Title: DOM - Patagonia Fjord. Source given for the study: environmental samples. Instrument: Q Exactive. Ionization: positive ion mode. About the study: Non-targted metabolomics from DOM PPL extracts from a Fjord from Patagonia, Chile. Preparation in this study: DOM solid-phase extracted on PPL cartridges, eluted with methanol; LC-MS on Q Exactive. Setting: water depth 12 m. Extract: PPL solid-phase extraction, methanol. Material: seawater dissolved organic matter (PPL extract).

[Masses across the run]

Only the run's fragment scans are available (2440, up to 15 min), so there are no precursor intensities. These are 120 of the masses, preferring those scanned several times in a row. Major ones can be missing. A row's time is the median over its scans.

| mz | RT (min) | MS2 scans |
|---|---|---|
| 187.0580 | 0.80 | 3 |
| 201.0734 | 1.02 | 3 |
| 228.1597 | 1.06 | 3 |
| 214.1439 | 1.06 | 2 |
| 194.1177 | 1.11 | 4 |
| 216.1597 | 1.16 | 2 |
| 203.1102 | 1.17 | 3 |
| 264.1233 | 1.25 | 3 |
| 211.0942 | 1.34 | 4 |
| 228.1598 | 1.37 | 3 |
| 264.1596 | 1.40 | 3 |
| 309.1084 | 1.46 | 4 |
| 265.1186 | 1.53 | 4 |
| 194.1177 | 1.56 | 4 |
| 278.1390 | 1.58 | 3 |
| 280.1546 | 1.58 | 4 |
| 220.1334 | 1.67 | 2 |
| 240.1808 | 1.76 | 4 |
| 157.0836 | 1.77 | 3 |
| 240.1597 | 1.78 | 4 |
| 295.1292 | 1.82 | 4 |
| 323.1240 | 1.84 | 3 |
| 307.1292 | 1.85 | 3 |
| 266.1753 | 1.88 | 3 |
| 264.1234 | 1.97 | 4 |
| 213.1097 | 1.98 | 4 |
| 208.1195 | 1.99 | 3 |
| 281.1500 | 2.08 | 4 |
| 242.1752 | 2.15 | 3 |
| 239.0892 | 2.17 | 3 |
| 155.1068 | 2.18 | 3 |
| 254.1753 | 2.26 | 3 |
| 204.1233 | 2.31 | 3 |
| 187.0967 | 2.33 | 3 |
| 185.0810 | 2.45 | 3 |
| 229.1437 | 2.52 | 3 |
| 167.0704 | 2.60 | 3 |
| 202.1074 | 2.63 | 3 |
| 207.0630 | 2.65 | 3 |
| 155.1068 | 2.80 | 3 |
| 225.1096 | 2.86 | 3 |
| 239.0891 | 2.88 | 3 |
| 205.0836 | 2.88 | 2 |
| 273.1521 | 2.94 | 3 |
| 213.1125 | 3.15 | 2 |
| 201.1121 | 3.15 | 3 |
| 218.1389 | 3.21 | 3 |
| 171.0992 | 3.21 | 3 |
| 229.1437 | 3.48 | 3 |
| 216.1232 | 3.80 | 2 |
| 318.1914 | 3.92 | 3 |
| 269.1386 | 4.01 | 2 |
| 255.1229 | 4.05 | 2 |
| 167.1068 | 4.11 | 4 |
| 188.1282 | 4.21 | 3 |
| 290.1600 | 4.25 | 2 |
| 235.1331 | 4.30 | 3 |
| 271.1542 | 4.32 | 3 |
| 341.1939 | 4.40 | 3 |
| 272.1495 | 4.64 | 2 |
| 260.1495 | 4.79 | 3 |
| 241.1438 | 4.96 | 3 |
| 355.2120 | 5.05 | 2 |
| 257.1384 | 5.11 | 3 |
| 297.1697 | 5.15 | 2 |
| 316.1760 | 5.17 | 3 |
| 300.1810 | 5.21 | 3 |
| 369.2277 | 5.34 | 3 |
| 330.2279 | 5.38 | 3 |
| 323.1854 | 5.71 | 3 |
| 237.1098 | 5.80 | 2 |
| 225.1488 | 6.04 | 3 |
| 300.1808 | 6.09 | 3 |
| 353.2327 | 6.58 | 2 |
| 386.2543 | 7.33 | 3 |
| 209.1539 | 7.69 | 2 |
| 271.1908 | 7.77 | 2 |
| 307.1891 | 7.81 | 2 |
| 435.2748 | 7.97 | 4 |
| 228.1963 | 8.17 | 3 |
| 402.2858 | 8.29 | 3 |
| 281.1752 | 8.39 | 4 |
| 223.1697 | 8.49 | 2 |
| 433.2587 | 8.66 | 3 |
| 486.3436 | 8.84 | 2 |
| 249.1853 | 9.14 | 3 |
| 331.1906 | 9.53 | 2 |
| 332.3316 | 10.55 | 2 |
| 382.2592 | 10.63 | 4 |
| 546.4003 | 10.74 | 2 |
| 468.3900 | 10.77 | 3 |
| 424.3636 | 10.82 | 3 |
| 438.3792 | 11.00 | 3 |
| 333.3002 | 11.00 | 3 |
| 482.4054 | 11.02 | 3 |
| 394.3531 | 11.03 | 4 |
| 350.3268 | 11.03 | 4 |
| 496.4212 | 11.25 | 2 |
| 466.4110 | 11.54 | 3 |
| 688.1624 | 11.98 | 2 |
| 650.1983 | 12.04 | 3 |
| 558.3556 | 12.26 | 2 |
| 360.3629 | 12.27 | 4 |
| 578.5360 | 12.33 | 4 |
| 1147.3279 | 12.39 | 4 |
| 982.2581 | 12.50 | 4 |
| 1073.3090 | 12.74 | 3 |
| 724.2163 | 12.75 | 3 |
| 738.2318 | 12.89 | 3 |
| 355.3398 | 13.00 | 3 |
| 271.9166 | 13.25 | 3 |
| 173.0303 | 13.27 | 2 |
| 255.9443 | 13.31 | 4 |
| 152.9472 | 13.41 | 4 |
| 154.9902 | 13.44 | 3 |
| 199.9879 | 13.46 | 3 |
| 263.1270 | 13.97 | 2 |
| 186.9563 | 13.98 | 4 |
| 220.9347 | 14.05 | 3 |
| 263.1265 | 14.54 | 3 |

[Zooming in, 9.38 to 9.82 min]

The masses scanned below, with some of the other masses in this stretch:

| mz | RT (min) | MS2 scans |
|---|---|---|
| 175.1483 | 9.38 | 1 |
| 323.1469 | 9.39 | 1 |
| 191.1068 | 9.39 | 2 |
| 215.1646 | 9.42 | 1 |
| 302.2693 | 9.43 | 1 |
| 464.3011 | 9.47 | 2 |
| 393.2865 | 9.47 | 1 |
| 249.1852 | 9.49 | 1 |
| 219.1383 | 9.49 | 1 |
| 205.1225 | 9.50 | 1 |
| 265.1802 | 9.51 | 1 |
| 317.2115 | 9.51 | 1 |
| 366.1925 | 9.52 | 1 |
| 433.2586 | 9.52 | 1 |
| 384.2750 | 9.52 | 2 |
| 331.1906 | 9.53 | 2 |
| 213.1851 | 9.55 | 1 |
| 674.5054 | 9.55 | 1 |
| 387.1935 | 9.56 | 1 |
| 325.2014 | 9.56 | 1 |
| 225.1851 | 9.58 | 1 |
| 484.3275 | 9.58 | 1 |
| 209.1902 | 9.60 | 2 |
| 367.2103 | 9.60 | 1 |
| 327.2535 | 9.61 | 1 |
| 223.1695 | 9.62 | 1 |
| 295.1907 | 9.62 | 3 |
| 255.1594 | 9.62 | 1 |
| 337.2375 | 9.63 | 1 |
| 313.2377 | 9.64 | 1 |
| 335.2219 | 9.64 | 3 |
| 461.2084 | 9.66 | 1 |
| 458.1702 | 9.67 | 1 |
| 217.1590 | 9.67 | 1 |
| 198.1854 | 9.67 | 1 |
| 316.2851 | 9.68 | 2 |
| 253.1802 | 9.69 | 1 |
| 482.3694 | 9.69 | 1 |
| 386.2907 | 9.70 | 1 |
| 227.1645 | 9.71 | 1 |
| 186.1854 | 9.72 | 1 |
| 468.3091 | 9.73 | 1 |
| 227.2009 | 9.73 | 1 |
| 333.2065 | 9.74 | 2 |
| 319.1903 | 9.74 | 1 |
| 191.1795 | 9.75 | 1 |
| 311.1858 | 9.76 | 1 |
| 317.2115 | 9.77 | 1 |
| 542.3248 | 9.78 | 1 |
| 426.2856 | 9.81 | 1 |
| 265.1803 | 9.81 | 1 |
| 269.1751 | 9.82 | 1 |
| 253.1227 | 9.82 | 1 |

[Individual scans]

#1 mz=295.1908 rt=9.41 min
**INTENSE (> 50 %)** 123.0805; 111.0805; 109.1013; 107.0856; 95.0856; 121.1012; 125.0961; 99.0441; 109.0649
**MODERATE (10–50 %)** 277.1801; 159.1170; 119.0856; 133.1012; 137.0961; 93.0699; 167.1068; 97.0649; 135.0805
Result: The ion is C17H27O4+.
Fragment ions:
- 277.1801 = C17H25O3+ loss of H2O
- 167.1068 = C10H15O2+
- 159.1170 = C12H15+
- 137.0961 = C9H13O+
- 125.0961 = C8H13O+
- 119.0856 = C9H11+
- 111.0805 = C7H11O+
- 109.1013 = C8H13+
- 109.0649 = C7H9O+
- 107.0856 = C8H11+
- 99.0441 = C5H7O2+
- 97.0649 = C6H9O+
- 95.0856 = C7H11+
- 93.0699 = C7H9+

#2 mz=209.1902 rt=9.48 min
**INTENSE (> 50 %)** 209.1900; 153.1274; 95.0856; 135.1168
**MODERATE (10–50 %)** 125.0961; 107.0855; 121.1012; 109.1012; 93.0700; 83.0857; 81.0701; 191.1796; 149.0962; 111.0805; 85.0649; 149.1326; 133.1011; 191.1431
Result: The ion is C14H25O+.
Fragment ions:
- 209.1900 = precursor
- 191.1796 = C14H23+ loss of H2O
- 153.1274 = C10H17O+ loss of C4H8
- 149.1326 = C11H17+ loss of C3H8O
- 135.1168 = C10H15+ loss of C4H10O
- 125.0961 = C8H13O+ loss of C6H12
- 111.0805 = C7H11O+ loss of C7H14
- 109.1012 = C8H13+
- 107.0855 = C8H11+
- 95.0856 = C7H11+
- 93.0700 = C7H9+
- 85.0649 = C5H9O+
- 83.0857 = C6H11+
- 81.0701 = C6H9+

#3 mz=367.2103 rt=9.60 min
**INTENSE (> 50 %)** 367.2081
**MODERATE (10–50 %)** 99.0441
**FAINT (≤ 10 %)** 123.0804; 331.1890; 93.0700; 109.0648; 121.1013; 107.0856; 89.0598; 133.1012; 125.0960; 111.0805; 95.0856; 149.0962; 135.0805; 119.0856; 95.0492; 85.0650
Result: Precursor loses 2 H2O to 331.1890. Fragments with one fitting formula: 125.0960 C8H13O+, 119.0856 C9H11+, 111.0805 C7H11O+, 109.0648 C7H9O+, 107.0856 C8H11+, 99.0441 C5H7O2+, 95.0856 C7H11+, 95.0492 C6H7O+, 93.0700 C7H9+, 89.0598 C4H9O2+, 85.0650 C5H9O+. Often a marker: 89.0598 (polyethylene glycol unit); isomers are possible.

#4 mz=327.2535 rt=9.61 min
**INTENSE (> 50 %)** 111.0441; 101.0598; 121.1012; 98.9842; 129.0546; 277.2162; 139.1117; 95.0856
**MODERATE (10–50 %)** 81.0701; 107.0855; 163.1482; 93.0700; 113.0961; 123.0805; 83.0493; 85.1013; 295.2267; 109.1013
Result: Ion C19H35O4+, likely [M+H]+ of C19H34O4; structure open.
Fragment ions:
- 295.2267 = C18H31O3+ loss of CH4O
- 277.2162 = C18H29O2+
- 163.1482 = C12H19+
- 139.1117 = C9H15O+
- 129.0546 = C6H9O3+
- 113.0961 = C7H13O+
- 111.0441 = C6H7O2+
- 109.1013 = C8H13+
- 107.0855 = C8H11+
- 101.0598 = C5H9O2+
- 95.0856 = C7H11+
- 93.0700 = C7H9+
- 85.1013 = C6H13+
- 83.0493 = C5H7O+
- 81.0701 = C6H9+

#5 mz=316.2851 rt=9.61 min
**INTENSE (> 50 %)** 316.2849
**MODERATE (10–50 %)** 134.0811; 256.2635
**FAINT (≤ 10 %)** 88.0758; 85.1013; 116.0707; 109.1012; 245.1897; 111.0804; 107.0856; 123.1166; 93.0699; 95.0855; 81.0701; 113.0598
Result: The ion is C18H38NO3+.
Fragment ions:
- 316.2849 = precursor
- 256.2635 = C16H34NO+ loss of C2H4O2
- 134.0811 = C5H12NO3+
- 123.1166 = C9H15+
- 116.0707 = C5H10NO2+
- 113.0598 = C6H9O2+
- 111.0804 = C7H11O+
- 109.1012 = C8H13+
- 107.0856 = C8H11+
- 95.0855 = C7H11+
- 93.0699 = C7H9+
- 88.0758 = C4H10NO+
- 85.1013 = C6H13+
- 81.0701 = C6H9+

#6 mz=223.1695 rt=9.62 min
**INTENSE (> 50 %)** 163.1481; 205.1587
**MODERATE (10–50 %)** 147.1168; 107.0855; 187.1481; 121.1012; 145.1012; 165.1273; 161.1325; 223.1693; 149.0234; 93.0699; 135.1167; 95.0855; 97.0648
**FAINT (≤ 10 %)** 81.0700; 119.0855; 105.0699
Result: The ion is C14H23O2+.
Fragment ions:
- 223.1693 = precursor
- 205.1587 = C14H21O+ loss of H2O
- 187.1481 = C14H19+ loss of 2 H2O
- 165.1273 = C11H17O+ loss of C3H6O
- 163.1481 = C12H19+ loss of C2H4O2
- 161.1325 = C12H17+ loss of C2H6O2
- 147.1168 = C11H15+ loss of C3H8O2
- 135.1167 = C10H15+ loss of C4H8O2
- 119.0855 = C9H11+
- 107.0855 = C8H11+
- 105.0699 = C8H9+
- 97.0648 = C6H9O+
- 95.0855 = C7H11+
- 93.0699 = C7H9+
- 81.0700 = C6H9+

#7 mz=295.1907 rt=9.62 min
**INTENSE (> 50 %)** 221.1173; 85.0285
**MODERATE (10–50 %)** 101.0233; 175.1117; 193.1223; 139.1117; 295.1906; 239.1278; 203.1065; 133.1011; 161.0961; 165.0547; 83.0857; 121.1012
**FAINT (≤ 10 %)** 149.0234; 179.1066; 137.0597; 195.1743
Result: Ion C17H27O4+, likely [M+H]+ of C17H26O4; structure open.
Fragment ions:
- 295.1906 = precursor
- 239.1278 = C13H19O4+ loss of C4H8
- 221.1173 = C13H17O3+ loss of C4H10O
- 195.1743 = C13H23O+
- 193.1223 = C12H17O2+
- 179.1066 = C11H15O2+
- 175.1117 = C12H15O+
- 165.0547 = C9H9O3+
- 161.0961 = C11H13O+
- 149.0234 = C8H5O3+
- 139.1117 = C9H15O+
- 137.0597 = C8H9O2+
- 101.0233 = C4H5O3+
- 85.0285 = C4H5O2+
- 83.0857 = C6H11+

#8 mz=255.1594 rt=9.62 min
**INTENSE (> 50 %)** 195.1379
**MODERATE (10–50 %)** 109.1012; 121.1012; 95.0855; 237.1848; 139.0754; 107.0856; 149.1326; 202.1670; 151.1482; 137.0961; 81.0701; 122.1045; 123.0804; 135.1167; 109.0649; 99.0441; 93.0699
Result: The ion is C14H23O4+.
Fragment ions:
- 195.1379 = C12H19O2+ loss of C2H4O2
- 151.1482 = C11H19+
- 149.1326 = C11H17+
- 139.0754 = C8H11O2+
- 137.0961 = C9H13O+
- 135.1167 = C10H15+
- 109.1012 = C8H13+
- 109.0649 = C7H9O+
- 107.0856 = C8H11+
- 99.0441 = C5H7O2+
- 95.0855 = C7H11+
- 93.0699 = C7H9+
- 81.0701 = C6H9+

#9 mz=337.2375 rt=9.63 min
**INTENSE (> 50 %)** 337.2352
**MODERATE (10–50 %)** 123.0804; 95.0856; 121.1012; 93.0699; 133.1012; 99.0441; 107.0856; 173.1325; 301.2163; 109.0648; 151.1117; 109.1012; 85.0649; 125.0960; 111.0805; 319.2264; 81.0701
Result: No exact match. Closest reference: FA 18:2;O3 ([M+H-2H2O]+ 293.2111), shifted by +44.0262 (+C2H4O). That gives C20H33O4+. The scaffold is a hypothesis.
Fragment ions:
- 337.2352 = precursor
- 319.2264 = C20H31O3+ loss of H2O
- 301.2163 = C20H29O2+ loss of 2 H2O
- 173.1325 = C13H17+
- 151.1117 = C10H15O+
- 125.0960 = C8H13O+
- 111.0805 = C7H11O+
- 109.1012 = C8H13+
- 109.0648 = C7H9O+
- 107.0856 = C8H11+
- 99.0441 = C5H7O2+
- 95.0856 = C7H11+
- 93.0699 = C7H9+
- 81.0701 = C6H9+

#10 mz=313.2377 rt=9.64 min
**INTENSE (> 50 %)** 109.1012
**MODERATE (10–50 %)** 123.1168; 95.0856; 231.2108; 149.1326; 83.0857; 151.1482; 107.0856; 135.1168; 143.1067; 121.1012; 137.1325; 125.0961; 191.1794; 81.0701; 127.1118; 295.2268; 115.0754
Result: The ion is C18H33O4+.
Fragment ions:
- 295.2268 = C18H31O3+ loss of H2O
- 231.2108 = C17H27+
- 191.1794 = C14H23+
- 151.1482 = C11H19+
- 149.1326 = C11H17+
- 143.1067 = C8H15O2+
- 137.1325 = C10H17+
- 135.1168 = C10H15+
- 127.1118 = C8H15O+
- 125.0961 = C8H13O+
- 123.1168 = C9H15+
- 115.0754 = C6H11O2+
- 109.1012 = C8H13+
- 107.0856 = C8H11+
- 95.0856 = C7H11+
- 83.0857 = C6H11+
- 81.0701 = C6H9+

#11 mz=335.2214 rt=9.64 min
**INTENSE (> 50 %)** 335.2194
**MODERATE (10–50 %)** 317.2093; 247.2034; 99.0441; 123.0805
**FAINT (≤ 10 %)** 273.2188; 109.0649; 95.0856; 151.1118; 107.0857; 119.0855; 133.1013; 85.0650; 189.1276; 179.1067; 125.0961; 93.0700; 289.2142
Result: Ion C18H32NaO4+, likely [M+Na]+ of C18H32O4; structure open.
Fragment ions:
- 335.2194 = precursor
- 317.2093 = C18H30NaO3+ loss of H2O
- 289.2142 = C17H30NaO2+ loss of CH2O2
- 273.2188 = C17H30NaO+ loss of CH2O3
- 247.2034 = C15H28NaO+ loss of C3H4O3
- 179.1067 = C11H15O2+
- 151.1118 = C10H15O+
- 125.0961 = C8H13O+
- 119.0855 = C9H11+
- 109.0649 = C7H9O+
- 107.0857 = C8H11+
- 99.0441 = C5H7O2+
- 95.0856 = C7H11+
- 93.0700 = C7H9+
- 85.0650 = C5H9O+

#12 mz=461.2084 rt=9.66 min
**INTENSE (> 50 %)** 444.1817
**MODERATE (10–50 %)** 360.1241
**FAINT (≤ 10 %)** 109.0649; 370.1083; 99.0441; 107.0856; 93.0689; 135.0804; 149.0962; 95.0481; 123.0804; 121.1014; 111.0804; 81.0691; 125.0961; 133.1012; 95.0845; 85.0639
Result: Precursor loses NH3 to 444.1817. Fragments with one fitting formula: 125.0961 C8H13O+, 111.0804 C7H11O+, 109.0649 C7H9O+, 107.0856 C8H11+, 99.0441 C5H7O2+. Candidate ion formulas, none certain: C19H35N4O5P2+, score 0.10.

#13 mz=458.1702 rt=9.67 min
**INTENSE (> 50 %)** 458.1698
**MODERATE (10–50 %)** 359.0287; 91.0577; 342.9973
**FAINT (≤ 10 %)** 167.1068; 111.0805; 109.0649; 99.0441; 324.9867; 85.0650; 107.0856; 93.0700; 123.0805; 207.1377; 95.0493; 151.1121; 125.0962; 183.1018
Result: Reads as siloxane background ion. A better scan would help confirm this.

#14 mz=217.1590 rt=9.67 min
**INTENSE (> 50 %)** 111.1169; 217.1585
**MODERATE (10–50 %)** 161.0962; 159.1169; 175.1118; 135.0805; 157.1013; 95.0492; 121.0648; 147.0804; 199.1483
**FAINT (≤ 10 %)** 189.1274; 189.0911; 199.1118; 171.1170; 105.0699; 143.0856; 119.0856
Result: The ion is C15H21O+.
Fragment ions:
- 217.1585 = precursor
- 199.1483 = C15H19+ loss of H2O
- 189.1274 = C13H17O+ loss of C2H4
- 175.1118 = C12H15O+ loss of C3H6
- 171.1170 = C13H15+ loss of C2H6O
- 161.0962 = C11H13O+ loss of C4H8
- 159.1169 = C12H15+ loss of C3H6O
- 157.1013 = C12H13+ loss of C3H8O
- 147.0804 = C10H11O+ loss of C5H10
- 143.0856 = C11H11+ loss of C4H10O
- 121.0648 = C8H9O+ loss of C7H12
- 119.0856 = C9H11+ loss of C6H10O
- 111.1169 = C8H15+
- 105.0699 = C8H9+
- 95.0492 = C6H7O+

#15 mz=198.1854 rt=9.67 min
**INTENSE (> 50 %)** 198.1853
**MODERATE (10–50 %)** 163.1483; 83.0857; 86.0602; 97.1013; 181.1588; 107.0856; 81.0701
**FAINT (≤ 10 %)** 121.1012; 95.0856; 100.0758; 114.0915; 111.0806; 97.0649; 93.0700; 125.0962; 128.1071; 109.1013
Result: The ion is C12H24NO+.
Fragment ions:
- 198.1853 = precursor
- 181.1588 = C12H21O+ loss of NH3
- 163.1483 = C12H19+ loss of H2O + NH3
- 128.1071 = C7H14NO+ loss of C5H10
- 125.0962 = C8H13O+ loss of C4H11N
- 114.0915 = C6H12NO+ loss of C6H12
- 111.0806 = C7H11O+ loss of C5H13N
- 109.1013 = C8H13+ loss of C4H11NO
- 107.0856 = C8H11+
- 100.0758 = C5H10NO+ loss of C7H14
- 97.1013 = C7H13+
- 97.0649 = C6H9O+
- 95.0856 = C7H11+
- 93.0700 = C7H9+
- 86.0602 = C4H8NO+
- 83.0857 = C6H11+
- 81.0701 = C6H9+

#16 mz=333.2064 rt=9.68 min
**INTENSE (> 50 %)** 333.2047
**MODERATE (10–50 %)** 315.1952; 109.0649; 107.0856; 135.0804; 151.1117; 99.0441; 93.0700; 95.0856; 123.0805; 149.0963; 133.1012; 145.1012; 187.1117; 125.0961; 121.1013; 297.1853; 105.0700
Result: The ion is C20H29O4+.
Fragment ions:
- 333.2047 = precursor
- 315.1952 = C20H27O3+ loss of H2O
- 297.1853 = C20H25O2+ loss of 2 H2O
- 187.1117 = C13H15O+
- 151.1117 = C10H15O+
- 125.0961 = C8H13O+
- 109.0649 = C7H9O+
- 107.0856 = C8H11+
- 105.0700 = C8H9+
- 99.0441 = C5H7O2+
- 95.0856 = C7H11+
- 93.0700 = C7H9+

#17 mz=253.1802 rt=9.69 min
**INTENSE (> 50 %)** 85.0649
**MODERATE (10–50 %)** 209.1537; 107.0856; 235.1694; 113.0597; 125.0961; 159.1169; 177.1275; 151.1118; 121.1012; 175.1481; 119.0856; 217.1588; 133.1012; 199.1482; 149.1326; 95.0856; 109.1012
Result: Ion C15H25O3+, likely [M+H]+ of C15H24O3; structure open.
Fragment ions:
- 235.1694 = C15H23O2+ loss of H2O
- 217.1588 = C15H21O+ loss of 2 H2O
- 209.1537 = C13H21O2+ loss of C2H4O
- 199.1482 = C15H19+ loss of 3 H2O
- 177.1275 = C12H17O+ loss of C3H8O2
- 175.1481 = C13H19+ loss of C2H6O3
- 159.1169 = C12H15+
- 151.1118 = C10H15O+
- 149.1326 = C11H17+
- 125.0961 = C8H13O+
- 119.0856 = C9H11+
- 113.0597 = C6H9O2+
- 109.1012 = C8H13+
- 107.0856 = C8H11+
- 95.0856 = C7H11+
- 85.0649 = C5H9O+

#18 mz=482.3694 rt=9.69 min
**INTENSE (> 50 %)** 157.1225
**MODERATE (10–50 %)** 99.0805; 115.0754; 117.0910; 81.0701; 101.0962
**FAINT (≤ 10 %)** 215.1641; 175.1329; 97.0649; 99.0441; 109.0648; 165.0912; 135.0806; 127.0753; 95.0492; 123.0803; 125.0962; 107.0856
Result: Ion C24H52NO8+, likely [M+NH4]+ of C24H48O8; structure open.
Fragment ions:
- 215.1641 = C12H23O3+
- 175.1329 = C9H19O3+
- 165.0912 = C10H13O2+
- 157.1225 = C9H17O2+
- 127.0753 = C7H11O2+
- 125.0962 = C8H13O+
- 117.0910 = C6H13O2+
- 115.0754 = C6H11O2+
- 109.0648 = C7H9O+
- 107.0856 = C8H11+
- 101.0962 = C6H13O+
- 99.0805 = C6H11O+
- 99.0441 = C5H7O2+
- 97.0649 = C6H9O+
- 95.0492 = C6H7O+
- 81.0701 = C6H9+

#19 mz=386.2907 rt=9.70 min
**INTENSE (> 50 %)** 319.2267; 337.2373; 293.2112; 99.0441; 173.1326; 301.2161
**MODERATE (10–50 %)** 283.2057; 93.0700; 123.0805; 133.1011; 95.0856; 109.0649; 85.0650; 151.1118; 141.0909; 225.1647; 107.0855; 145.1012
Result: Ion C21H40NO5+, likely [M+NH4]+ of C21H36O5; structure open.
Fragment ions:
- 337.2373 = C20H33O4+
- 319.2267 = C20H31O3+
- 301.2161 = C20H29O2+
- 293.2112 = C18H29O3+
- 283.2057 = C20H27O+
- 173.1326 = C13H17+
- 151.1118 = C10H15O+
- 141.0909 = C8H13O2+
- 109.0649 = C7H9O+
- 107.0855 = C8H11+
- 99.0441 = C5H7O2+
- 95.0856 = C7H11+
- 93.0700 = C7H9+
- 85.0650 = C5H9O+

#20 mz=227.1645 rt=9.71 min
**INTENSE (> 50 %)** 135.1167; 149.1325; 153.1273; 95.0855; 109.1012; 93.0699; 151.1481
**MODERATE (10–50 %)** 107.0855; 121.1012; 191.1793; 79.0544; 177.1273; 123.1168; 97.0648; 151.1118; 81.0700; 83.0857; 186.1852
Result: Tentatively Methyl dihydrojasmonate, CCCCCC1C(=O)CCC1CC(=O)OC or a related isomer (C13H22O3, [M+H]+).
Possible structures for C13H22O3 [M+H]+ (probability):
- 44% Methyl dihydrojasmonate, CCCCCC1C(=O)CCC1CC(=O)OC
- 56% other
Fragment ions:
- 177.1273 = C12H17O+
- 153.1273 = C10H17O+ loss of C3H6O2
- 151.1481 = C11H19+ loss of C2H4O3
- 151.1118 = C10H15O+ loss of C3H8O2
- 149.1325 = C11H17+ loss of C2H6O3
- 135.1167 = C10H15+ loss of C3H8O3
- 123.1168 = C9H15+
- 109.1012 = C8H13+
- 107.0855 = C8H11+
- 97.0648 = C6H9O+
- 95.0855 = C7H11+
- 93.0699 = C7H9+
- 83.0857 = C6H11+
- 81.0700 = C6H9+
- 79.0544 = C6H7+

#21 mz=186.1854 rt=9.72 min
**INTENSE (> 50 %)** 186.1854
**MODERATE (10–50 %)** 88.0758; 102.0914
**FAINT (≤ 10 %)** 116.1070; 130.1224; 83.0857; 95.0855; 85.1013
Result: The ion is C11H24NO+.
Fragment ions:
- 186.1854 = precursor
- 130.1224 = C7H16NO+ loss of C4H8
- 116.1070 = C6H14NO+ loss of C5H10
- 102.0914 = C5H12NO+ loss of C6H12
- 95.0855 = C7H11+
- 88.0758 = C4H10NO+ loss of C7H14
- 85.1013 = C6H13+
- 83.0857 = C6H11+

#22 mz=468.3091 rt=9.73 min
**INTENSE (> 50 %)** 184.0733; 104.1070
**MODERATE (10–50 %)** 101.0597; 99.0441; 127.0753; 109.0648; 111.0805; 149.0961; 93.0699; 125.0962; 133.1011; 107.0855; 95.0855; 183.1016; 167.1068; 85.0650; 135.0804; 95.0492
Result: lysophosphatidylcholine; LPC 14:0; C22H46NO7P; [M+H]+.
Fragment ions:
- 184.0733 = C5H15NO4P+
- 183.1016 = C10H15O3+
- 167.1068 = C10H15O2+
- 127.0753 = C7H11O2+
- 125.0962 = C8H13O+
- 111.0805 = C7H11O+
- 109.0648 = C7H9O+
- 107.0855 = C8H11+
- 104.1070 = C5H14NO+
- 101.0597 = C5H9O2+
- 99.0441 = C5H7O2+
- 95.0855 = C7H11+
- 95.0492 = C6H7O+
- 93.0699 = C7H9+
- 85.0650 = C5H9O+

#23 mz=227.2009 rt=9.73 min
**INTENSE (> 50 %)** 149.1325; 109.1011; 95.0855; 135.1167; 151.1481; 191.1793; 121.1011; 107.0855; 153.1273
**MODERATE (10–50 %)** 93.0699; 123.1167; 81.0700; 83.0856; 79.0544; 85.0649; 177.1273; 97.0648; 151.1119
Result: The ion is C14H27O2+.
Fragment ions:
- 191.1793 = C14H23+ loss of 2 H2O
- 153.1273 = C10H17O+ loss of C4H10O
- 151.1481 = C11H19+ loss of C3H8O2
- 149.1325 = C11H17+
- 123.1167 = C9H15+
- 109.1011 = C8H13+
- 107.0855 = C8H11+
- 97.0648 = C6H9O+
- 95.0855 = C7H11+
- 93.0699 = C7H9+
- 85.0649 = C5H9O+
- 83.0856 = C6H11+
- 81.0700 = C6H9+
- 79.0544 = C6H7+

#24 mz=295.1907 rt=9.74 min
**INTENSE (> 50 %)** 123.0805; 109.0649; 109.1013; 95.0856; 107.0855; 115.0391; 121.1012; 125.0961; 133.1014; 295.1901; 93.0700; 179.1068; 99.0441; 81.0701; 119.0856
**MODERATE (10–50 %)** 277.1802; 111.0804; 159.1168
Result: The ion is C17H27O4+.
Fragment ions:
- 295.1901 = precursor
- 277.1802 = C17H25O3+ loss of H2O
- 179.1068 = C11H15O2+
- 159.1168 = C12H15+
- 125.0961 = C8H13O+
- 119.0856 = C9H11+
- 115.0391 = C5H7O3+
- 111.0804 = C7H11O+
- 109.1013 = C8H13+
- 109.0649 = C7H9O+
- 107.0855 = C8H11+
- 99.0441 = C5H7O2+
- 95.0856 = C7H11+
- 93.0700 = C7H9+
- 81.0701 = C6H9+

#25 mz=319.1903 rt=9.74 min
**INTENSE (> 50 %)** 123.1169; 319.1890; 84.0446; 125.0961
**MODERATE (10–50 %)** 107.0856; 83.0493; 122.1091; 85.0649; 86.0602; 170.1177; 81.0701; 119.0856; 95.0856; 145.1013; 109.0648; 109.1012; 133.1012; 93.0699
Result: The ion is C19H27O4+.
Fragment ions:
- 319.1890 = precursor
- 125.0961 = C8H13O+
- 123.1169 = C9H15+
- 119.0856 = C9H11+
- 109.1012 = C8H13+
- 109.0648 = C7H9O+
- 107.0856 = C8H11+
- 95.0856 = C7H11+
- 93.0699 = C7H9+
- 85.0649 = C5H9O+
- 83.0493 = C5H7O+
- 81.0701 = C6H9+

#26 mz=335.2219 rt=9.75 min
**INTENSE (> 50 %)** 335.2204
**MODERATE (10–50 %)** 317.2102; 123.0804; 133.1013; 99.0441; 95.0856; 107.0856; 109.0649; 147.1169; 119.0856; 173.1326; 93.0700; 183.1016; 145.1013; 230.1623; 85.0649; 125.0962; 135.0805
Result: The ion is C20H31O4+.
Fragment ions:
- 335.2204 = precursor
- 317.2102 = C20H29O3+ loss of H2O
- 183.1016 = C10H15O3+
- 173.1326 = C13H17+
- 147.1169 = C11H15+
- 125.0962 = C8H13O+
- 119.0856 = C9H11+
- 109.0649 = C7H9O+
- 107.0856 = C8H11+
- 99.0441 = C5H7O2+
- 95.0856 = C7H11+
- 93.0700 = C7H9+
- 85.0649 = C5H9O+

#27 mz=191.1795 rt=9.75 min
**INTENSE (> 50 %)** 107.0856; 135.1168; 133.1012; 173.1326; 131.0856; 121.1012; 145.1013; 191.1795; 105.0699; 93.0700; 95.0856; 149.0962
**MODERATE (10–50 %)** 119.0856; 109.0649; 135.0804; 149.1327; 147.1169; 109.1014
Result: The ion is C14H23+.
Fragment ions:
- 191.1795 = precursor
- 149.1327 = C11H17+ loss of C3H6
- 147.1169 = C11H15+ loss of C3H8
- 135.1168 = C10H15+ loss of C4H8
- 119.0856 = C9H11+ loss of C5H12
- 109.1014 = C8H13+ loss of C6H10
- 107.0856 = C8H11+ loss of C6H12
- 105.0699 = C8H9+ loss of C6H14
- 95.0856 = C7H11+ loss of C7H12
- 93.0700 = C7H9+ loss of C7H14

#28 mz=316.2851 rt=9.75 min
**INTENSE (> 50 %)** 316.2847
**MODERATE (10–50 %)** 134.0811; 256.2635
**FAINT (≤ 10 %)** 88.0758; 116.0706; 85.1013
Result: Ion C18H38NO3+, likely [M+H]+ of C18H37NO3; structure open.
Fragment ions:
- 316.2847 = precursor
- 256.2635 = C16H34NO+ loss of C2H4O2
- 134.0811 = C5H12NO3+
- 116.0706 = C5H10NO2+
- 88.0758 = C4H10NO+
- 85.1013 = C6H13+

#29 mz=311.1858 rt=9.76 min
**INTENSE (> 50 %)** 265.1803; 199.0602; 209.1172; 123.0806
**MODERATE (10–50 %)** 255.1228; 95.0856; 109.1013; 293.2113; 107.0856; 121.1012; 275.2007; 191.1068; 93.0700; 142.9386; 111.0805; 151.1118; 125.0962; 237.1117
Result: The ion is C17H27O5+.
Fragment ions:
- 265.1803 = C16H25O3+ loss of CH2O2
- 255.1228 = C13H19O5+ loss of C4H8
- 237.1117 = C13H17O4+ loss of C4H10O
- 209.1172 = C12H17O3+
- 199.0602 = C9H11O5+
- 191.1068 = C12H15O2+
- 151.1118 = C10H15O+
- 125.0962 = C8H13O+
- 111.0805 = C7H11O+
- 109.1013 = C8H13+
- 107.0856 = C8H11+
- 95.0856 = C7H11+
- 93.0700 = C7H9+

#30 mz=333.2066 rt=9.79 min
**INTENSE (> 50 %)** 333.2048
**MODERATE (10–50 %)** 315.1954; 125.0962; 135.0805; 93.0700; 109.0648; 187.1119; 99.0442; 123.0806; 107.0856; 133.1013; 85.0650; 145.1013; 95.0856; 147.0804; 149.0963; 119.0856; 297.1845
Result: The ion is C20H29O4+.
Fragment ions:
- 333.2048 = precursor
- 315.1954 = C20H27O3+ loss of H2O
- 297.1845 = C20H25O2+ loss of 2 H2O
- 187.1119 = C13H15O+
- 147.0804 = C10H11O+
- 125.0962 = C8H13O+
- 119.0856 = C9H11+
- 109.0648 = C7H9O+
- 107.0856 = C8H11+
- 99.0442 = C5H7O2+
- 95.0856 = C7H11+
- 93.0700 = C7H9+
- 85.0650 = C5H9O+

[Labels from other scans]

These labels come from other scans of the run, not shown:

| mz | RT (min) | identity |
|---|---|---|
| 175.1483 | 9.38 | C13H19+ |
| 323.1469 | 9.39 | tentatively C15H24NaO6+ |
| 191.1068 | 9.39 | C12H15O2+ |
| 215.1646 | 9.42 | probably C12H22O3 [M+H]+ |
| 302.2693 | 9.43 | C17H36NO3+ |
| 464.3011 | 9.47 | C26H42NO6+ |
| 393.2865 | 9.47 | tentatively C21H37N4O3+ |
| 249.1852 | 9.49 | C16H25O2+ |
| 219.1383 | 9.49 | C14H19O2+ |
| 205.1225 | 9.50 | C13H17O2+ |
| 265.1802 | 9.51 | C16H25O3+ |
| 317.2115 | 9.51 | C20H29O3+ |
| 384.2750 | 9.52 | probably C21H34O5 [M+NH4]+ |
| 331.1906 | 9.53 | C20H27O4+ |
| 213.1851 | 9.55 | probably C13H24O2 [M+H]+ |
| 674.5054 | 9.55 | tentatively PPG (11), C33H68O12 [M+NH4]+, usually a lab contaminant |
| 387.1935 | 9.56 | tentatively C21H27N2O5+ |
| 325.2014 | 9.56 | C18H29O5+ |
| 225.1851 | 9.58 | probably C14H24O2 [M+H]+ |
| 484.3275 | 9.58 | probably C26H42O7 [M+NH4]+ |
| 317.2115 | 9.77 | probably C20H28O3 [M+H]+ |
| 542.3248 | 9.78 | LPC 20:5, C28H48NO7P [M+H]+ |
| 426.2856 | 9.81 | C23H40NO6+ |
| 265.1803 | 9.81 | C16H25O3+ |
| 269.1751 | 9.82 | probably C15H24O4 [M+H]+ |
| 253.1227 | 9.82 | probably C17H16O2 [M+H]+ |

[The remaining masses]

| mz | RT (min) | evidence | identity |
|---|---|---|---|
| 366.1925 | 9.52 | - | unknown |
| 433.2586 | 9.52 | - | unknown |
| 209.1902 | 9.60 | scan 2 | C14H25O+ |
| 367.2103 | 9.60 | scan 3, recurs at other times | unknown (perhaps background, or a peak's tail) |
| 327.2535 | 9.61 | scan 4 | probably C19H34O4 [M+H]+ |
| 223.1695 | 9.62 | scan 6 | C14H23O2+ |
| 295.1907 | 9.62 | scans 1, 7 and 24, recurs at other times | probably C17H26O4 [M+H]+ (perhaps background, or a peak's tail) |
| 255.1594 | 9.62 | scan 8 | C14H23O4+ |
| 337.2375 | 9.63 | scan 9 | C20H33O4+ |
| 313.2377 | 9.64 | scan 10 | C18H33O4+ |
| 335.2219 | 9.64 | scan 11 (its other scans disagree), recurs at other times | probably C18H32O4 [M+Na]+ (perhaps background, or a peak's tail) |
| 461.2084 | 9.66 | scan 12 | unknown |
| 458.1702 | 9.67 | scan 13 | probably a siloxane background ion |
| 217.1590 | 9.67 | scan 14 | C15H21O+ |
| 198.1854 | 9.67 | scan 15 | C12H24NO+ |
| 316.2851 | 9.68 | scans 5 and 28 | probably C18H37NO3 [M+H]+ |
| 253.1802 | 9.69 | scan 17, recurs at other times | probably C15H24O3 [M+H]+ (perhaps background, or a peak's tail) |
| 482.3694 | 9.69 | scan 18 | probably C24H48O8 [M+NH4]+ |
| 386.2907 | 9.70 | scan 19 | probably C21H36O5 [M+NH4]+ |
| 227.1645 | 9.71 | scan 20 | tentatively Methyl dihydrojasmonate or an isomer, C13H22O3 [M+H]+ |
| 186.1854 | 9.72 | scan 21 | C11H24NO+ |
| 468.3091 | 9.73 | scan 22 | LPC 14:0, C22H46NO7P [M+H]+ |
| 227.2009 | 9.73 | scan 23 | C14H27O2+ |
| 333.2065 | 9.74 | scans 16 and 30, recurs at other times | C20H29O4+ (perhaps background, or a peak's tail) |
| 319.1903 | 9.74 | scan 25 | C19H27O4+ |
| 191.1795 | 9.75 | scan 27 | C14H23+ |
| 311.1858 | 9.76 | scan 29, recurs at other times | C17H27O5+ (perhaps background, or a peak's tail) |